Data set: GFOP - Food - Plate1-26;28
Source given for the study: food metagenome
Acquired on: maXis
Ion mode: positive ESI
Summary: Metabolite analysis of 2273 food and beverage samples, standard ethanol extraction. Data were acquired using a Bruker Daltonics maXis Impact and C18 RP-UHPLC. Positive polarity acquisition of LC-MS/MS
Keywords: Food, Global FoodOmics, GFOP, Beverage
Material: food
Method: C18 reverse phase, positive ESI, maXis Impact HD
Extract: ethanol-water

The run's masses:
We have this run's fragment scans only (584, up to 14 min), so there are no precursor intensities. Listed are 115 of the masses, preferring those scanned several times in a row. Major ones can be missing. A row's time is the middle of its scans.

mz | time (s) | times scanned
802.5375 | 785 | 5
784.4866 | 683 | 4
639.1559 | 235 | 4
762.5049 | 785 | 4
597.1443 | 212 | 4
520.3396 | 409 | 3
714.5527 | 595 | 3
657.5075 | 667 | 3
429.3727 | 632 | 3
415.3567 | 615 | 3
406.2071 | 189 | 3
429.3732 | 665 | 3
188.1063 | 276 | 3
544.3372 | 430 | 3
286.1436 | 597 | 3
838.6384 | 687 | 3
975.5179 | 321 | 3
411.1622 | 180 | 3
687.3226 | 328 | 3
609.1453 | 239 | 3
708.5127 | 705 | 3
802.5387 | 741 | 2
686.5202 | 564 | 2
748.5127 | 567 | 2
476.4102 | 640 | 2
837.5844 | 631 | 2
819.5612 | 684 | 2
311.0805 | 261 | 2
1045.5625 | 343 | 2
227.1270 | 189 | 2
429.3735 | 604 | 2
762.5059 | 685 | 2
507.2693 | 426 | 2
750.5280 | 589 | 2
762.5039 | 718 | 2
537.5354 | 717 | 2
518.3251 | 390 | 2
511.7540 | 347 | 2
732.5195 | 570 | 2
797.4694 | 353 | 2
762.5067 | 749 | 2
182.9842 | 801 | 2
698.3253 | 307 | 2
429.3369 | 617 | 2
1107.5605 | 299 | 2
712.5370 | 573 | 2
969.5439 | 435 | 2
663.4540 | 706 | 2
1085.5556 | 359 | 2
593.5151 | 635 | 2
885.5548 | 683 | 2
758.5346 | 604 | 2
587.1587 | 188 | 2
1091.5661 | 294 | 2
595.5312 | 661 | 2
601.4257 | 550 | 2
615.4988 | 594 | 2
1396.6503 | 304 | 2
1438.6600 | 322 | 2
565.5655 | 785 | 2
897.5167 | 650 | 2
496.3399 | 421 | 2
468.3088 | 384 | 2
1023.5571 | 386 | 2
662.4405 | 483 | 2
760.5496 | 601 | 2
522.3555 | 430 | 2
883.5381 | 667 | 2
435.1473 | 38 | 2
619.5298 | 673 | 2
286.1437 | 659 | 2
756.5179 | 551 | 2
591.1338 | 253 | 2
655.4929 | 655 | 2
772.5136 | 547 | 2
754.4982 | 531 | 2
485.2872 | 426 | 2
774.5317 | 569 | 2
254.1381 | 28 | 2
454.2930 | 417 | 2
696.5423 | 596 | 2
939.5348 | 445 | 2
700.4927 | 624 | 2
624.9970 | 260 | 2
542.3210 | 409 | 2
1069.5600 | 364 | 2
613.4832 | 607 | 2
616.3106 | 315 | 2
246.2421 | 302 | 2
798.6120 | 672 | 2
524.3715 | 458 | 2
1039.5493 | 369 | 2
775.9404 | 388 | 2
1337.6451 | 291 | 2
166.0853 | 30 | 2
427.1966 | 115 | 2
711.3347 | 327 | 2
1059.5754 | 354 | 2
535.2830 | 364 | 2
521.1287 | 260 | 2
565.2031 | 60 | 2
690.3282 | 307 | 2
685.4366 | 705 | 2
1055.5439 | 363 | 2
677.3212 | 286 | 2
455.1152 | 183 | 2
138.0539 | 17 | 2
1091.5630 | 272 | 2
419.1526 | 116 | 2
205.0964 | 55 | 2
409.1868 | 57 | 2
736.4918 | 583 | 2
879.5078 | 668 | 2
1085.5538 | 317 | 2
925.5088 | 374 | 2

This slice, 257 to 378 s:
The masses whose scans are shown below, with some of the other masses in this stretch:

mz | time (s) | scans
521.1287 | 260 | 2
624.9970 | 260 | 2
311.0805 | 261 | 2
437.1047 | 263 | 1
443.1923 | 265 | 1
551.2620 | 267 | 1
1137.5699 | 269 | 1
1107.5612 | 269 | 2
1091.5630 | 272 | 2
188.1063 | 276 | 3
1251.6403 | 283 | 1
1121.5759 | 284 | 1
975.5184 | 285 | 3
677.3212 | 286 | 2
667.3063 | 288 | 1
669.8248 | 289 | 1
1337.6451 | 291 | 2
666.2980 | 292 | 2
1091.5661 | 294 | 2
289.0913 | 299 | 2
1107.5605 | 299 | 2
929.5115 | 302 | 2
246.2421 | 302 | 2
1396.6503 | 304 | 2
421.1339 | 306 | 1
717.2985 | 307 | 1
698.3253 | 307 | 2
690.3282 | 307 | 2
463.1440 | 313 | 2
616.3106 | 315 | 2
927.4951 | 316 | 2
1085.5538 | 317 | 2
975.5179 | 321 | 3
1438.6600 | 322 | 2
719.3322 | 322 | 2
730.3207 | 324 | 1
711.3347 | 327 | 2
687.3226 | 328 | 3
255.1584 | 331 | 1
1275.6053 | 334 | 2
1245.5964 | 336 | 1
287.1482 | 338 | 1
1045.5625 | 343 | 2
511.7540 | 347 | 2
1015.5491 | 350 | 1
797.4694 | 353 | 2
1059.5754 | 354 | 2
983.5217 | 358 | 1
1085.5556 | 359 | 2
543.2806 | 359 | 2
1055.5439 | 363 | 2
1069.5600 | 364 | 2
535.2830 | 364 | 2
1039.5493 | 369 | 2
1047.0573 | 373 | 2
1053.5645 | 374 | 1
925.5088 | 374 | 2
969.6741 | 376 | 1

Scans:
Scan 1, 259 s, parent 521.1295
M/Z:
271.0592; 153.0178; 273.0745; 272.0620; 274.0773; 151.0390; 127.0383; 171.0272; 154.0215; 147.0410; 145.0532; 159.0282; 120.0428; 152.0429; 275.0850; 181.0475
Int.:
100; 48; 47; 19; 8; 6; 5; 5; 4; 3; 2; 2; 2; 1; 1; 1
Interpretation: Ion formula C24H25O13+; adduct and structure open.
Peaks:
  m/z 273.0745 C15H13O5+
  m/z 271.0592 C15H11O5+
  m/z 171.0272 C7H7O5+
  m/z 153.0178 C7H5O4+
  m/z 151.0390 C8H7O3+
  m/z 127.0383 C6H7O3+

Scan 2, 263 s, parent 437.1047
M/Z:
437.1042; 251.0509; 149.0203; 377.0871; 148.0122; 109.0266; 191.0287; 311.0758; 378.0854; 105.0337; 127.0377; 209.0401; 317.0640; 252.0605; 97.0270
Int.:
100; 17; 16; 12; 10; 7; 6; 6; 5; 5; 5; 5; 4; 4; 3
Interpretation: Ion C18H22NaO11+, likely [M+Na]+ of C18H22O11; structure open.
Peaks:
  m/z 437.1042 C18H22NaO11+ (precursor)
  m/z 377.0871 C18H17O9+
  m/z 311.0758 C14H15O8+
  m/z 251.0509 C10H12NaO6+
  m/z 209.0401 C8H10NaO5+
  m/z 149.0203 C6H6NaO3+
  m/z 127.0377 C6H7O3+
  m/z 105.0337 C7H5O+
  m/z 97.0270 C5H5O2+

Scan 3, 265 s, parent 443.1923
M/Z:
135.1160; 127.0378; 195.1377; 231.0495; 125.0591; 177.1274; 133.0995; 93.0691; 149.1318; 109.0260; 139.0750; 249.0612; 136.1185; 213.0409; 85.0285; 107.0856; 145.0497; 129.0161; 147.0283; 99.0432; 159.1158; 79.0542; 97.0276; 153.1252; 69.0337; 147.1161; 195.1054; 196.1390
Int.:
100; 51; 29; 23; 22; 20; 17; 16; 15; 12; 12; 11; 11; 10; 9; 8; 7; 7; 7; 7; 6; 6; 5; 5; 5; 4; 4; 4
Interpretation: Ion formula C21H31O10+; adduct and structure open.
Peaks:
  m/z 231.0495 C9H11O7+
  m/z 195.1377 C12H19O2+
  m/z 177.1274 C12H17O+
  m/z 159.1158 C12H15+
  m/z 153.1252 C10H17O+
  m/z 149.1318 C11H17+
  m/z 147.1161 C11H15+
  m/z 147.0283 C5H7O5+
  m/z 145.0497 C6H9O4+
  m/z 139.0750 C8H11O2+
  m/z 135.1160 C10H15+
  m/z 133.0995 C10H13+
  m/z 129.0161 C5H5O4+
  m/z 127.0378 C6H7O3+
  m/z 125.0591 C7H9O2+
  m/z 107.0856 C8H11+
  m/z 99.0432 C5H7O2+
  m/z 97.0276 C5H5O2+
  m/z 93.0691 C7H9+
  m/z 85.0285 C4H5O2+
  m/z 79.0542 C6H7+
  m/z 69.0337 C4H5O+

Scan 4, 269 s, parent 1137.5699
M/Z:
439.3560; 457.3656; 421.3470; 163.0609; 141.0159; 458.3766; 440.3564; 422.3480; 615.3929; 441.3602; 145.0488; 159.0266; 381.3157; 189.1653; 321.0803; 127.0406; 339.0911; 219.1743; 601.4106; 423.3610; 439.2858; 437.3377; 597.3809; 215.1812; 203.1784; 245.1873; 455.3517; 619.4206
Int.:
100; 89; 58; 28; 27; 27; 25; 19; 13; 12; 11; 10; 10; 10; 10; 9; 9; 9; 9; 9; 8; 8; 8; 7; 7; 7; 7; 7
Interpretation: Ion C54H89O25+, likely [M+H]+ of C54H88O25; structure open. Class: Prenol lipids.
Peaks:
  m/z 457.3656 C30H49O3+
  m/z 455.3517 C30H47O3+
  m/z 439.3560 C30H47O2+
  m/z 439.2858 C21H43O9+
  m/z 437.3377 C30H45O2+
  m/z 423.3610 C30H47O+
  m/z 381.3157 C27H41O+
  m/z 339.0911 C12H19O11+
  m/z 321.0803 C12H17O10+
  m/z 245.1873 C17H25O+
  m/z 219.1743 C15H23O+
  m/z 203.1784 C15H23+
  m/z 159.0266 C6H7O5+
  m/z 145.0488 C6H9O4+

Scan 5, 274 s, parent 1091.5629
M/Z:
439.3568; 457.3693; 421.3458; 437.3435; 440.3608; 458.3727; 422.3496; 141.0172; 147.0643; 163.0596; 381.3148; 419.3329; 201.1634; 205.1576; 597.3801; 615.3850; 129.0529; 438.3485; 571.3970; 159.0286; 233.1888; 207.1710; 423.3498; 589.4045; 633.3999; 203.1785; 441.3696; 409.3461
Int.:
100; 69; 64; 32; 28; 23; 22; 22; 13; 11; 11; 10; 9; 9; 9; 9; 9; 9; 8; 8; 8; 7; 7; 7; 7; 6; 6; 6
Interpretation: Ion C53H87O23+, likely [M+H]+ of C53H86O23; structure open.
Chance of each structure for C53H86O23 [M+H]+:
  Kudzusaponin SA3, CC1OC(OC2C(OC3C(OC4CCC5(C)C(CCC6(C)C5CC=C5C7CC(C)(C)C(O)C(OC8OCC(O)C(O)C8O)C7(C)CCC56C)C4(C)CO)OC(C(=O)O)C(O)C3O)OC(CO)C(O)C2O)C(O)C(O)C1O: 0.16
  other: 0.84
Peaks:
  m/z 615.3850 C36H55O8+
  m/z 441.3696 C30H49O2+
  m/z 439.3568 C30H47O2+
  m/z 437.3435 C23H49O7+
  m/z 421.3458 C30H45O+
  m/z 419.3329 C23H47O6+
  m/z 409.3461 C29H45O+
  m/z 381.3148 C27H41O+
  m/z 233.1888 C16H25O+
  m/z 205.1576 C14H21O+
  m/z 203.1785 C15H23+
  m/z 201.1634 C15H21+
  m/z 163.0596 C6H11O5+
  m/z 159.0286 C6H7O5+
  m/z 147.0643 C6H11O4+
  m/z 141.0172 C6H5O4+
  m/z 129.0529 C6H9O3+

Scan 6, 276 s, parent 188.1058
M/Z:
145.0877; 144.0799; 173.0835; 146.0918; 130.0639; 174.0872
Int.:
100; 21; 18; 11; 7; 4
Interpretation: Ion C12H14NO+, likely [M+H]+ of C12H13NO; structure open.
Peaks:
  m/z 144.0799 C10H10N+ (C2H4O lost)
  m/z 130.0639 C9H8N+ (C3H6O lost)

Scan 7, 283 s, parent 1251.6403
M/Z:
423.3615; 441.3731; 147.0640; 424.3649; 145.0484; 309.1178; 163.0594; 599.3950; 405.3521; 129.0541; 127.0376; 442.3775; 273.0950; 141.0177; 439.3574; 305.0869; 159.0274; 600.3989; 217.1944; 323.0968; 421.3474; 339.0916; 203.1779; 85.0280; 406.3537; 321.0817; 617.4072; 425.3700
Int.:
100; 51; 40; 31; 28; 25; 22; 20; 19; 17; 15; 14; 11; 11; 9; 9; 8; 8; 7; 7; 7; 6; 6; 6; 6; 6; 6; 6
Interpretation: Tentatively CC1OC(OC2C(OC3C(OC4C(O)C(C(=O)O)OC(OC5CCC6(C)C(CCC7(C)C6CC=C6C8CC(C)(C)CCC8(CO)C(O)CC67C)C5(C)C)C4OC4OC(CO)C(O)C(O)C4O)OC(CO)C(O)C3O)OC(C)C(O)C2O)C(O)C(O)C1O or a related isomer (C60H98O27, [M+H]+).
Peaks:
  m/z 441.3731 C30H49O2+
  m/z 439.3574 C30H47O2+
  m/z 423.3615 C30H47O+
  m/z 339.0916 C12H19O11+
  m/z 323.0968 C12H19O10+
  m/z 321.0817 C12H17O10+
  m/z 309.1178 C12H21O9+
  m/z 305.0869 C12H17O9+
  m/z 273.0950 C12H17O7+
  m/z 217.1944 C16H25+
  m/z 203.1779 C15H23+
  m/z 163.0594 C6H11O5+
  m/z 159.0274 C6H7O5+
  m/z 147.0640 C6H11O4+
  m/z 145.0484 C6H9O4+
  m/z 141.0177 C6H5O4+
  m/z 129.0541 C6H9O3+
  m/z 127.0376 C6H7O3+
  m/z 85.0280 C4H5O2+

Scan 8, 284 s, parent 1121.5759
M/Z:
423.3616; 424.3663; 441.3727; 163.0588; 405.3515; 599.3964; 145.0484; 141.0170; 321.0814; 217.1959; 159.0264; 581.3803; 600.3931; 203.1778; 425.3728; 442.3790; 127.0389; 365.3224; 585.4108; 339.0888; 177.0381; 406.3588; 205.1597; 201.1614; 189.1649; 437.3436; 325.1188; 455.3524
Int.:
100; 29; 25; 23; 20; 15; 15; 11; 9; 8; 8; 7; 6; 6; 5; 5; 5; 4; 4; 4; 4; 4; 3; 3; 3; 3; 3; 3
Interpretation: Tentatively Camellioside D, CC1(C)CCC2(CO)C(O)CC3(C)C(=CCC4C5(C)CCC(OC6OC(C(=O)O)C(O)C(OC7OC(CO)C(O)C(O)C7OC7OC(CO)C(O)C(O)C7O)C6OC6OC(CO)C(O)C(O)C6O)C(C)(C)C5CCC43C)C2C1 or a related isomer (C54H88O24, [M+H]+). Class: Prenol lipids.
Chance of each structure for C54H88O24 [M+H]+:
  Camellioside D, CC1(C)CCC2(CO)C(O)CC3(C)C(=CCC4C5(C)CCC(OC6OC(C(=O)O)C(O)C(OC7OC(CO)C(O)C(O)C7OC7OC(CO)C(O)C(O)C7O)C6OC6OC(CO)C(O)C(O)C6O)C(C)(C)C5CCC43C)C2C1: 0.07
  CC1(C)CC(OC2OC(CO)C(O)C(O)C2O)C2(C)CCC3(C)C(=CCC4C5(C)CCC(OC6OC(C(=O)O)C(O)C(O)C6OC6OC(CO)C(O)C(O)C6OC6OC(CO)C(O)C(O)C6O)C(C)(CO)C5CCC43C)C2C1 (in silico): 0.03
  other: 0.90
Peaks:
  m/z 441.3727 C30H49O2+
  m/z 425.3728 C30H49O+
  m/z 423.3616 C30H47O+
  m/z 405.3515 C30H45+
  m/z 339.0888 C12H19O11+
  m/z 321.0814 C12H17O10+
  m/z 203.1778 C15H23+
  m/z 163.0588 C6H11O5+
  m/z 145.0484 C6H9O4+
  m/z 141.0170 C6H5O4+
  m/z 127.0389 C6H7O3+

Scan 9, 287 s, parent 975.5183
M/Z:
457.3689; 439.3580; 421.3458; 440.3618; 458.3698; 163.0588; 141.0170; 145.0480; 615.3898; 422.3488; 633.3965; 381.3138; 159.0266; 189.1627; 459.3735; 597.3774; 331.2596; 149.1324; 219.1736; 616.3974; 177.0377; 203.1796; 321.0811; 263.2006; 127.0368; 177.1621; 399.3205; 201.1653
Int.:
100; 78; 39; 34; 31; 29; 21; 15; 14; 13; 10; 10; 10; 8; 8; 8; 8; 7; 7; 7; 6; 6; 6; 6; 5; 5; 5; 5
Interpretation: Ion C48H79O20+, likely [M+H]+ of C48H78O20; structure open.
Peaks:
  m/z 439.3580 C30H47O2+
  m/z 421.3458 C30H45O+
  m/z 399.3205 C27H43O2+
  m/z 381.3138 C27H41O+
  m/z 331.2596 C22H35O2+
  m/z 321.0811 C12H17O10+
  m/z 263.2006 C17H27O2+
  m/z 219.1736 C15H23O+
  m/z 203.1796 C15H23+
  m/z 189.1627 C14H21+
  m/z 177.1621 C13H21+
  m/z 177.0377 C6H9O6+
  m/z 163.0588 C6H11O5+
  m/z 159.0266 C6H7O5+
  m/z 149.1324 C11H17+
  m/z 145.0480 C6H9O4+
  m/z 141.0170 C6H5O4+

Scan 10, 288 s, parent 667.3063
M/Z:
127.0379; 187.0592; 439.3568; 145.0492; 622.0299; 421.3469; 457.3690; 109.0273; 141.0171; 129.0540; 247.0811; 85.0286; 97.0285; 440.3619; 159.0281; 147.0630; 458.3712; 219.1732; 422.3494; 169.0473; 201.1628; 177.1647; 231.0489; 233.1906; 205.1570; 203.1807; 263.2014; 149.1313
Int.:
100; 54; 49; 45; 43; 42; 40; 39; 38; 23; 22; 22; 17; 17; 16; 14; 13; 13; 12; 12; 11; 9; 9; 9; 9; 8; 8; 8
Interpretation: Small ions: 149.1313 C11H17+, 85.0286 C4H5O2+. Formula: undetermined. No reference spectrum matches.

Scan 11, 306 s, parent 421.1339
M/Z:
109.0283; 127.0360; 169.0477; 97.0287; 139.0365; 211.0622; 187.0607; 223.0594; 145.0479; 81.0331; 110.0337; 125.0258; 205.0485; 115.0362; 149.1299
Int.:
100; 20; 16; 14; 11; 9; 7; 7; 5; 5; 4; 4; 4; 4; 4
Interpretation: Ion formula C17H25O12+; adduct and structure open.
Chance of each structure for C17H24O12 [M+H]+:
  CC(=O)OCC1OC(OCCC(=O)O)C(OC(C)=O)C(OC(C)=O)C1OC(C)=O: 0.06
  COC(=O)COC1OC(COC(C)=O)C(OC(C)=O)C(OC(C)=O)C1OC(C)=O: 0.05
  other: 0.89
Peaks:
  m/z 223.0594 C11H11O5+
  m/z 169.0477 C8H9O4+
  m/z 145.0479 C6H9O4+
  m/z 109.0283 C6H5O2+
  m/z 97.0287 C5H5O2+
  m/z 81.0331 C5H5O+

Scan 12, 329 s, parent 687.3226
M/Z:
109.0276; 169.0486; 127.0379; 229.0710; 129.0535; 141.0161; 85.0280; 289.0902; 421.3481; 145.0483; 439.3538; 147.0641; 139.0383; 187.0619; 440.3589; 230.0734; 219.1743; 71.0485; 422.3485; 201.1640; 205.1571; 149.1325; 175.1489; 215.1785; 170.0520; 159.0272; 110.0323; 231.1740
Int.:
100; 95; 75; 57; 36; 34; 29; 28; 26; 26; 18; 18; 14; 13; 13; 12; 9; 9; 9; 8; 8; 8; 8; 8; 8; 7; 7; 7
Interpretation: Small ions: 149.1325 C11H17+, 85.0280 C4H5O2+. Tentative formulas, best first: C33H51O15+ 0.44. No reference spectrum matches.

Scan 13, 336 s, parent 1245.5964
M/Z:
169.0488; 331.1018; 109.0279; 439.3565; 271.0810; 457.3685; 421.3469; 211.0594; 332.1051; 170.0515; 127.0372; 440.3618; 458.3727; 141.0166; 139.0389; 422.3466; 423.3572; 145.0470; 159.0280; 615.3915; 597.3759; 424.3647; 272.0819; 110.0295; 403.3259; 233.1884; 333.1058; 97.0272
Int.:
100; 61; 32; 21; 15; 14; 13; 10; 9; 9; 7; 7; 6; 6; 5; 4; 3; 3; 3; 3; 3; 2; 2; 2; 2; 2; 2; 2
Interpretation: Tentatively Soyasaponin Ah, CC(=O)OCC1OC(OC2C(O)COC(OC3C(O)C(C)(C)CC4C5=CCC6C7(C)CCC(OC8OC(C(=O)O)C(O)C(O)C8OC8OCC(O)C(O)C8O)C(C)(CO)C7CCC6(C)C5(C)CCC43C)C2O)C(OC(C)=O)C(OC(C)=O)C1OC(C)=O or a related isomer (C60H92O27, [M+H]+). Class: Prenol lipids.
Peaks:
  m/z 457.3685 C30H49O3+
  m/z 439.3565 C30H47O2+
  m/z 331.1018 C14H19O9+
  m/z 271.0810 C12H15O7+
  m/z 211.0594 C10H11O5+
  m/z 169.0488 C8H9O4+
  m/z 141.0166 C6H5O4+
  m/z 139.0389 C7H7O3+
  m/z 127.0372 C6H7O3+
  m/z 109.0279 C6H5O2+

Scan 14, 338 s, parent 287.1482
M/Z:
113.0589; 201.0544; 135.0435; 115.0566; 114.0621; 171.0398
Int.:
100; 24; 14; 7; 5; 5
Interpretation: Tentatively C=C(C)C(=O)OCCOCCOCCOC(=O)C(=C)C (C14H22O6, [M+H]+).
Chance of each structure for C14H22O6 [M+H]+:
  C=C(C)C(=O)OCCOCCOCCOC(=O)C(=C)C: 0.56
  other: 0.44
Peaks:
  m/z 135.0435 C8H7O2+
  m/z 113.0589 C6H9O2+

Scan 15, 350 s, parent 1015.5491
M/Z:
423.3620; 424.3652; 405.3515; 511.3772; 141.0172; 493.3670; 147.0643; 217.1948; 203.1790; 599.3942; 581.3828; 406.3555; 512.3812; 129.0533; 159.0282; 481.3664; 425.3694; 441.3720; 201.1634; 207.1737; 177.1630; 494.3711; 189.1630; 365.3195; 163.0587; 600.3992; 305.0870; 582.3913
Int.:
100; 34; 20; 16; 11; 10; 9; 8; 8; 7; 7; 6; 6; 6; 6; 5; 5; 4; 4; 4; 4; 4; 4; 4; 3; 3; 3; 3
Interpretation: Ion C51H83O20+, likely [M+H]+ of C51H82O20; structure open.
Peaks:
  m/z 481.3664 C32H49O3+
  m/z 441.3720 C30H49O2+
  m/z 423.3620 C30H47O+
  m/z 405.3515 C30H45+
  m/z 217.1948 C16H25+
  m/z 203.1790 C15H23+
  m/z 201.1634 C15H21+
  m/z 159.0282 C6H7O5+
  m/z 147.0643 C6H11O4+
  m/z 141.0172 C6H5O4+
  m/z 129.0533 C6H9O3+

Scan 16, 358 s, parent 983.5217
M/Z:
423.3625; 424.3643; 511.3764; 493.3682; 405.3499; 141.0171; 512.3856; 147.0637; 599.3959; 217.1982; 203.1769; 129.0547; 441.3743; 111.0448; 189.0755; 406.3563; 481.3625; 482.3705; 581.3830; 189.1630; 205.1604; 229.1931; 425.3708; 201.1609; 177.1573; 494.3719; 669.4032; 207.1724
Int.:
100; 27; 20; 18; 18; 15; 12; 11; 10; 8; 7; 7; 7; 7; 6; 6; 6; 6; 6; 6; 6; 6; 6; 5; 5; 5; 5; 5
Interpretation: Best ion formula, uncertain: C50H79O19+.
Peaks:
  m/z 669.4032 C32H61O14+
  m/z 599.3959 C29H59O12+
  m/z 511.3764 C33H51O4+
  m/z 481.3625 C32H49O3+
  m/z 423.3625 C30H47O+
  m/z 405.3499 C30H45+
  m/z 229.1931 C17H25+
  m/z 207.1724 C14H23O+
  m/z 203.1769 C15H23+
  m/z 201.1609 C15H21+
  m/z 189.1630 C14H21+
  m/z 189.0755 C8H13O5+
  m/z 147.0637 C6H11O4+
  m/z 141.0171 C6H5O4+
  m/z 129.0547 C6H9O3+

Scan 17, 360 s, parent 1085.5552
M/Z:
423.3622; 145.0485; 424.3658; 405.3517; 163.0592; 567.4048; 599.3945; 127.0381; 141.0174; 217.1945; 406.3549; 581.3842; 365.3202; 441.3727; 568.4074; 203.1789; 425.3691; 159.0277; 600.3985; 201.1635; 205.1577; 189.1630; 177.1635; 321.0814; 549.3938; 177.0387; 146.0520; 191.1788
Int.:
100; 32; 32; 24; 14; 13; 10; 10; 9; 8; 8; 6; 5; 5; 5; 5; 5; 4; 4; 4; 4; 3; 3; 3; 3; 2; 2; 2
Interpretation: Likely CC1=C(O)C(=O)CC(OC2CC(C)(C)CC3C4=CCC5C6(C)CCC(OC7OC(C(=O)O)C(O)C(O)C7OC7OC(CO)C(O)C(O)C7OC7OC(CO)C(O)C(O)C7O)C(C)(CO)C6CCC5(C)C4(C)CCC23C)O1 or a close isomer (C54H84O22, [M+H]+). Class: Prenol lipids.
Peaks:
  m/z 441.3727 C30H49O2+
  m/z 423.3622 C30H47O+
  m/z 365.3202 C27H41+
  m/z 217.1945 C16H25+
  m/z 203.1789 C15H23+
  m/z 201.1635 C15H21+
  m/z 163.0592 C6H11O5+
  m/z 159.0277 C6H7O5+
  m/z 145.0485 C6H9O4+
  m/z 141.0174 C6H5O4+
  m/z 127.0381 C6H7O3+

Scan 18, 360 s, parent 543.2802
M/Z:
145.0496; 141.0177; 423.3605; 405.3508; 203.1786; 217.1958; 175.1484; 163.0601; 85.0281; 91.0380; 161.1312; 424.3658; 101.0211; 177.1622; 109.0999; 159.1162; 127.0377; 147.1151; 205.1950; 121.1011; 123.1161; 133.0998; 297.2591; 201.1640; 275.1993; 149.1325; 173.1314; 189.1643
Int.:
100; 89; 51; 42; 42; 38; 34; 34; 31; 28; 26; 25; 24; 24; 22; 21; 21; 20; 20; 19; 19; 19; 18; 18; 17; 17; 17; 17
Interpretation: Best ion formula, uncertain: C27H43O11+. This spectrum alone may not be enough to confirm it.
Chance of each structure for C27H42O11 [M+H]+:
  Cortolone-3-glucuronide, CC12CC(OC3OC(C(=O)O)C(O)C(O)C3O)CCC1CCC1C2C(=O)CC2(C)C1CCC2(O)C(O)CO: 0.15
  CC12CCC(OC3OC(C(=O)O)C(O)C(O)C3O)CC1CCC1C2C(=O)CC2(C)C1CCC2(O)C(O)CO: 0.09
  other: 0.76
Peaks:
  m/z 275.1993 C18H27O2+
  m/z 205.1950 C15H25+
  m/z 203.1786 C15H23+
  m/z 201.1640 C15H21+
  m/z 177.1622 C13H21+
  m/z 175.1484 C13H19+
  m/z 173.1314 C13H17+
  m/z 163.0601 C6H11O5+
  m/z 161.1312 C12H17+
  m/z 159.1162 C12H15+
  m/z 149.1325 C11H17+
  m/z 147.1151 C11H15+
  m/z 145.0496 C6H9O4+
  m/z 141.0177 C6H5O4+
  m/z 133.0998 C10H13+
  m/z 127.0377 C6H7O3+
  m/z 123.1161 C9H15+
  m/z 121.1011 C9H13+
  m/z 109.0999 C8H13+
  m/z 91.0380 C3H7O3+
  m/z 85.0281 C4H5O2+

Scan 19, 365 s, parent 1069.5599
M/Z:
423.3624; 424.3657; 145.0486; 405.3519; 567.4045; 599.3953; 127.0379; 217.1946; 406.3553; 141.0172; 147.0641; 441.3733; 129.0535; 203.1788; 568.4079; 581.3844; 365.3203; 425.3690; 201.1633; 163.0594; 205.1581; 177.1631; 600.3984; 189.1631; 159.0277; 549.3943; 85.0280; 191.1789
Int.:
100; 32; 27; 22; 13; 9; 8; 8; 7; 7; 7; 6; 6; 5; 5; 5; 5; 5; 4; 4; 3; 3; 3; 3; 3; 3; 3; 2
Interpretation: Likely Soyasaponin bg, CC1=C(O)C(=O)CC(OC2CC(C)(C)CC3C4=CCC5C6(C)CCC(OC7OC(C(=O)O)C(O)C(O)C7OC7OC(CO)C(O)C(O)C7OC7OC(C)C(O)C(O)C7O)C(C)(CO)C6CCC5(C)C4(C)CCC23C)O1 or a close isomer (C54H84O21, [M+H]+).
Peaks:
  m/z 441.3733 C30H49O2+
  m/z 423.3624 C30H47O+
  m/z 365.3203 C27H41+
  m/z 217.1946 C16H25+
  m/z 203.1788 C15H23+
  m/z 147.0641 C6H11O4+
  m/z 145.0486 C6H9O4+
  m/z 141.0172 C6H5O4+
  m/z 129.0535 C6H9O3+
  m/z 127.0379 C6H7O3+

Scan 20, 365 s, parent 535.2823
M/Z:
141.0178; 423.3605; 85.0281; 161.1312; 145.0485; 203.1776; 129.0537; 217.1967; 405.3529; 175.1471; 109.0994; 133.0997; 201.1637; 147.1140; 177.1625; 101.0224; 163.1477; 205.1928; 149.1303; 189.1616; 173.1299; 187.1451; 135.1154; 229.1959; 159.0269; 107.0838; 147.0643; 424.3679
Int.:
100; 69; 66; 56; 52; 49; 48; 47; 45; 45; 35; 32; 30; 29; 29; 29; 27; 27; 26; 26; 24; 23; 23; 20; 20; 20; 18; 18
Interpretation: Small ions: 163.1477 C12H19+, 161.1312 C12H17+, 101.0224 C4H5O3+, 85.0281 C4H5O2+. Formula: undetermined. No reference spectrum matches.

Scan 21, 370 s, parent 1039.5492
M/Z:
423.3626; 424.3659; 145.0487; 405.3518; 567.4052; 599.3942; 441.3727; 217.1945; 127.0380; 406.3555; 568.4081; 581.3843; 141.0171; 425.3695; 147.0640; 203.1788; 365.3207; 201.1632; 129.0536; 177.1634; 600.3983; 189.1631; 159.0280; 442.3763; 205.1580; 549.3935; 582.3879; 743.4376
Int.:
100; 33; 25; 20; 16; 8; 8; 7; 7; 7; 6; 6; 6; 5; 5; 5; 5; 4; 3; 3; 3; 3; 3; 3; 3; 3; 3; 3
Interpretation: Likely 3-Rha(1-2)Ara(1-2)GluA-22-DDMP Soyasaponenol B (NMR), CC1=C(O)C(=O)CC(OC2CC(C)(C)CC3C4=CCC5C6(C)CCC(OC7OC(C(=O)O)C(O)C(O)C7OC7OCC(O)C(O)C7OC7OC(C)C(O)C(O)C7O)C(C)(CO)C6CCC5(C)C4(C)CCC23C)O1 or a close isomer (C53H82O20, [M+H]+). Class: Organooxygen compounds.
Peaks:
  m/z 441.3727 C30H49O2+
  m/z 423.3626 C30H47O+
  m/z 365.3207 C27H41+
  m/z 217.1945 C16H25+
  m/z 203.1788 C15H23+
  m/z 147.0640 C6H11O4+
  m/z 145.0487 C6H9O4+
  m/z 141.0171 C6H5O4+
  m/z 127.0380 C6H7O3+

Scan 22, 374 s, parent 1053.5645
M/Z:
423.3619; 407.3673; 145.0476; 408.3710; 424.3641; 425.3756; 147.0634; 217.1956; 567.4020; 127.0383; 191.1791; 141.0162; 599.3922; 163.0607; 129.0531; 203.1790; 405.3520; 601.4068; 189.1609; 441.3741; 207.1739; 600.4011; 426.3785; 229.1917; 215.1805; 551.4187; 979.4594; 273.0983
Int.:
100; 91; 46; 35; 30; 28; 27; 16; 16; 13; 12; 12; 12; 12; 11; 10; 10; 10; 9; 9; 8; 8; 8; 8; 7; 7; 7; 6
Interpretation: Tentatively CC1OC(OC2C(OC3C(OC4CCC5(C)C(CCC6(C)C5CC=C5C7CC(C)(C)CC(O)C7(C)CCC56C)C4(C)C)OC(C(=O)O)C(O)C3O)OC(CO)C(O)C2OC2OC(CO)C(O)C(O)C2O)C(O)C(O)C1O or a related isomer (C54H88O22, [M+H-2H2O]+).
Chance of each structure for C54H88O22 [M+H-2H2O]+:
  CC1OC(OC2C(OC3C(OC4CCC5(C)C(CCC6(C)C5CC=C5C7CC(C)(C)CC(O)C7(C)CCC56C)C4(C)C)OC(C(=O)O)C(O)C3O)OC(CO)C(O)C2OC2OC(CO)C(O)C(O)C2O)C(O)C(O)C1O: 0.08
  CC1OC(OC2C(OC3C(OC4CCC5(C)C(CCC6(C)C5CC=C5C7CC(C)(C)CC(OC8OC(CO)C(O)C(O)C8O)C7(C)CCC56C)C4(C)C)OC(C(=O)O)C(O)C3O)OC(CO)C(O)C2O)C(O)C(O)C1O: 0.05
  other: 0.87
Peaks:
  m/z 601.4068 C36H57O7+
  m/z 425.3756 C30H49O+
  m/z 423.3619 C30H47O+
  m/z 407.3673 C30H47+
  m/z 217.1956 C16H25+
  m/z 207.1739 C14H23O+
  m/z 203.1790 C15H23+
  m/z 191.1791 C14H23+
  m/z 147.0634 C6H11O4+
  m/z 145.0476 C6H9O4+
  m/z 141.0162 C6H5O4+
  m/z 129.0531 C6H9O3+
  m/z 127.0383 C6H7O3+

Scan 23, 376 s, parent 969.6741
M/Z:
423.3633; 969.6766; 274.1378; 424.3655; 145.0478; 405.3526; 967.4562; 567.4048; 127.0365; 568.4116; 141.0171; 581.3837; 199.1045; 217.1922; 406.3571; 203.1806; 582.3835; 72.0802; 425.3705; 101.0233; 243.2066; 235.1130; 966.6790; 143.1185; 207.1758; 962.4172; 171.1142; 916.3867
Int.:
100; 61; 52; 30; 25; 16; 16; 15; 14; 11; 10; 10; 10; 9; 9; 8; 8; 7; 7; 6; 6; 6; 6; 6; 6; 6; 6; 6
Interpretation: Small ions: 101.0233 C4H5O3+, 72.0802 C4H10N+. Formula: undetermined. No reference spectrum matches.

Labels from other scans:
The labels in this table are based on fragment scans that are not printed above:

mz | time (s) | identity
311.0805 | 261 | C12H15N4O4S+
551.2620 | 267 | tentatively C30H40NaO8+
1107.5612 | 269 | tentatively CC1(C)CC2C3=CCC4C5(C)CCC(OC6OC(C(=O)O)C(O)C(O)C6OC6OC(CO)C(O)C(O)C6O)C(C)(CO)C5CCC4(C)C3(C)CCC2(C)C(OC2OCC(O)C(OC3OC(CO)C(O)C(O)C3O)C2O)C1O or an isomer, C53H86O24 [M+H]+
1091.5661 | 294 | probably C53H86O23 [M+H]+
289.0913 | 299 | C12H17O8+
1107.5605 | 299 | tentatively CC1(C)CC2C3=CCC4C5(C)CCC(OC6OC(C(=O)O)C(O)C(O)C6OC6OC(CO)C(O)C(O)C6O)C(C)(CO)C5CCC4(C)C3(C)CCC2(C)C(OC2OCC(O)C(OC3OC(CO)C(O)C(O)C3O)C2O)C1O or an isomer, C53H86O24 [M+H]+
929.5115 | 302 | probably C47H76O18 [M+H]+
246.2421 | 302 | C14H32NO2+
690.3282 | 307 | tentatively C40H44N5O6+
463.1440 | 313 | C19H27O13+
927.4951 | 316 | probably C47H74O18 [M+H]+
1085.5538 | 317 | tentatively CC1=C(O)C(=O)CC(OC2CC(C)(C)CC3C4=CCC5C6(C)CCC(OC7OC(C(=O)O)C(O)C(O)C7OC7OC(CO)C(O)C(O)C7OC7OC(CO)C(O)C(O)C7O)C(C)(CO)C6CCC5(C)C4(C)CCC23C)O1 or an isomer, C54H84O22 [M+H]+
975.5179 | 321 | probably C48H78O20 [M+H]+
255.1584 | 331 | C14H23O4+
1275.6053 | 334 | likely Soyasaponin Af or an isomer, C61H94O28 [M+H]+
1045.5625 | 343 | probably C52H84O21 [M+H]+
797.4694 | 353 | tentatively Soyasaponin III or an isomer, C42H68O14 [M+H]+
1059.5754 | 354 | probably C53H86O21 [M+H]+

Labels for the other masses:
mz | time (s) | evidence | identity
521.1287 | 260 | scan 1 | C24H25O13+
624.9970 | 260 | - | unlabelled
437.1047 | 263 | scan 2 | probably C18H22O11 [M+Na]+
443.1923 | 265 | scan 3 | C21H31O10+
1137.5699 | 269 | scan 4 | probably C54H88O25 [M+H]+
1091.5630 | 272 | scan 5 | probably C53H86O23 [M+H]+
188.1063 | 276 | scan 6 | probably C12H13NO [M+H]+
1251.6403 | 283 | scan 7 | tentatively CC1OC(OC2C(OC3C(OC4C(O)C(C(=O)O)OC(OC5CCC6(C)C(CCC7(C)C6CC=C6C8CC(C)(C)CCC8(CO)C(O)CC67C)C5(C)C)C4OC4OC(CO)C(O)C(O)C4O)OC(CO)C(O)C3O)OC(C)C(O)C2O)C(O)C(O)C1O or an isomer, C60H98O27 [M+H]+
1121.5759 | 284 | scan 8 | tentatively Camellioside D or an isomer, C54H88O24 [M+H]+
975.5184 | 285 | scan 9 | probably C48H78O20 [M+H]+
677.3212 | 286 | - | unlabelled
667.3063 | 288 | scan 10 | unlabelled
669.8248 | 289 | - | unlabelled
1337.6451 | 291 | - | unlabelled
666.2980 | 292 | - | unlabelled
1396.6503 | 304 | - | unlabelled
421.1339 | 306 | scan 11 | C17H25O12+
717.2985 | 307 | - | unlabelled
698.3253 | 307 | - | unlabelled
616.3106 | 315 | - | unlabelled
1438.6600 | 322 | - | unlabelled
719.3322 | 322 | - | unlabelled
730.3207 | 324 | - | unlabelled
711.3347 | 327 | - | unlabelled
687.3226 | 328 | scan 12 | unlabelled
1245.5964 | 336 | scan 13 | tentatively Soyasaponin Ah or an isomer, C60H92O27 [M+H]+
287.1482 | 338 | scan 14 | tentatively C=C(C)C(=O)OCCOCCOCCOC(=O)C(=C)C, C14H22O6 [M+H]+, usually a lab contaminant
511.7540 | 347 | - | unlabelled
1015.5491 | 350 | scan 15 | probably C51H82O20 [M+H]+
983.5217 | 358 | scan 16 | tentatively C50H79O19+
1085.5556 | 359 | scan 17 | likely CC1=C(O)C(=O)CC(OC2CC(C)(C)CC3C4=CCC5C6(C)CCC(OC7OC(C(=O)O)C(O)C(O)C7OC7OC(CO)C(O)C(O)C7OC7OC(CO)C(O)C(O)C7O)C(C)(CO)C6CCC5(C)C4(C)CCC23C)O1 or an isomer, C54H84O22 [M+H]+
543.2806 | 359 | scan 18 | tentatively C27H43O11+
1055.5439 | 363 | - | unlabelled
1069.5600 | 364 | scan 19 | likely Soyasaponin bg or an isomer, C54H84O21 [M+H]+
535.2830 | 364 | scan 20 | unlabelled
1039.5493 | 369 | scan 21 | likely 3-Rha(1-2)Ara(1-2)GluA-22-DDMP Soyasaponenol B (NMR) or an isomer, C53H82O20 [M+H]+
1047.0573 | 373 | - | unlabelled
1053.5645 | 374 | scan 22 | tentatively CC1OC(OC2C(OC3C(OC4CCC5(C)C(CCC6(C)C5CC=C5C7CC(C)(C)CC(O)C7(C)CCC56C)C4(C)C)OC(C(=O)O)C(O)C3O)OC(CO)C(O)C2OC2OC(CO)C(O)C(O)C2O)C(O)C(O)C1O or an isomer, C54H88O22 [M+H-2H2O]+
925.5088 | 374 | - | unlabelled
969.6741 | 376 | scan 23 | unlabelled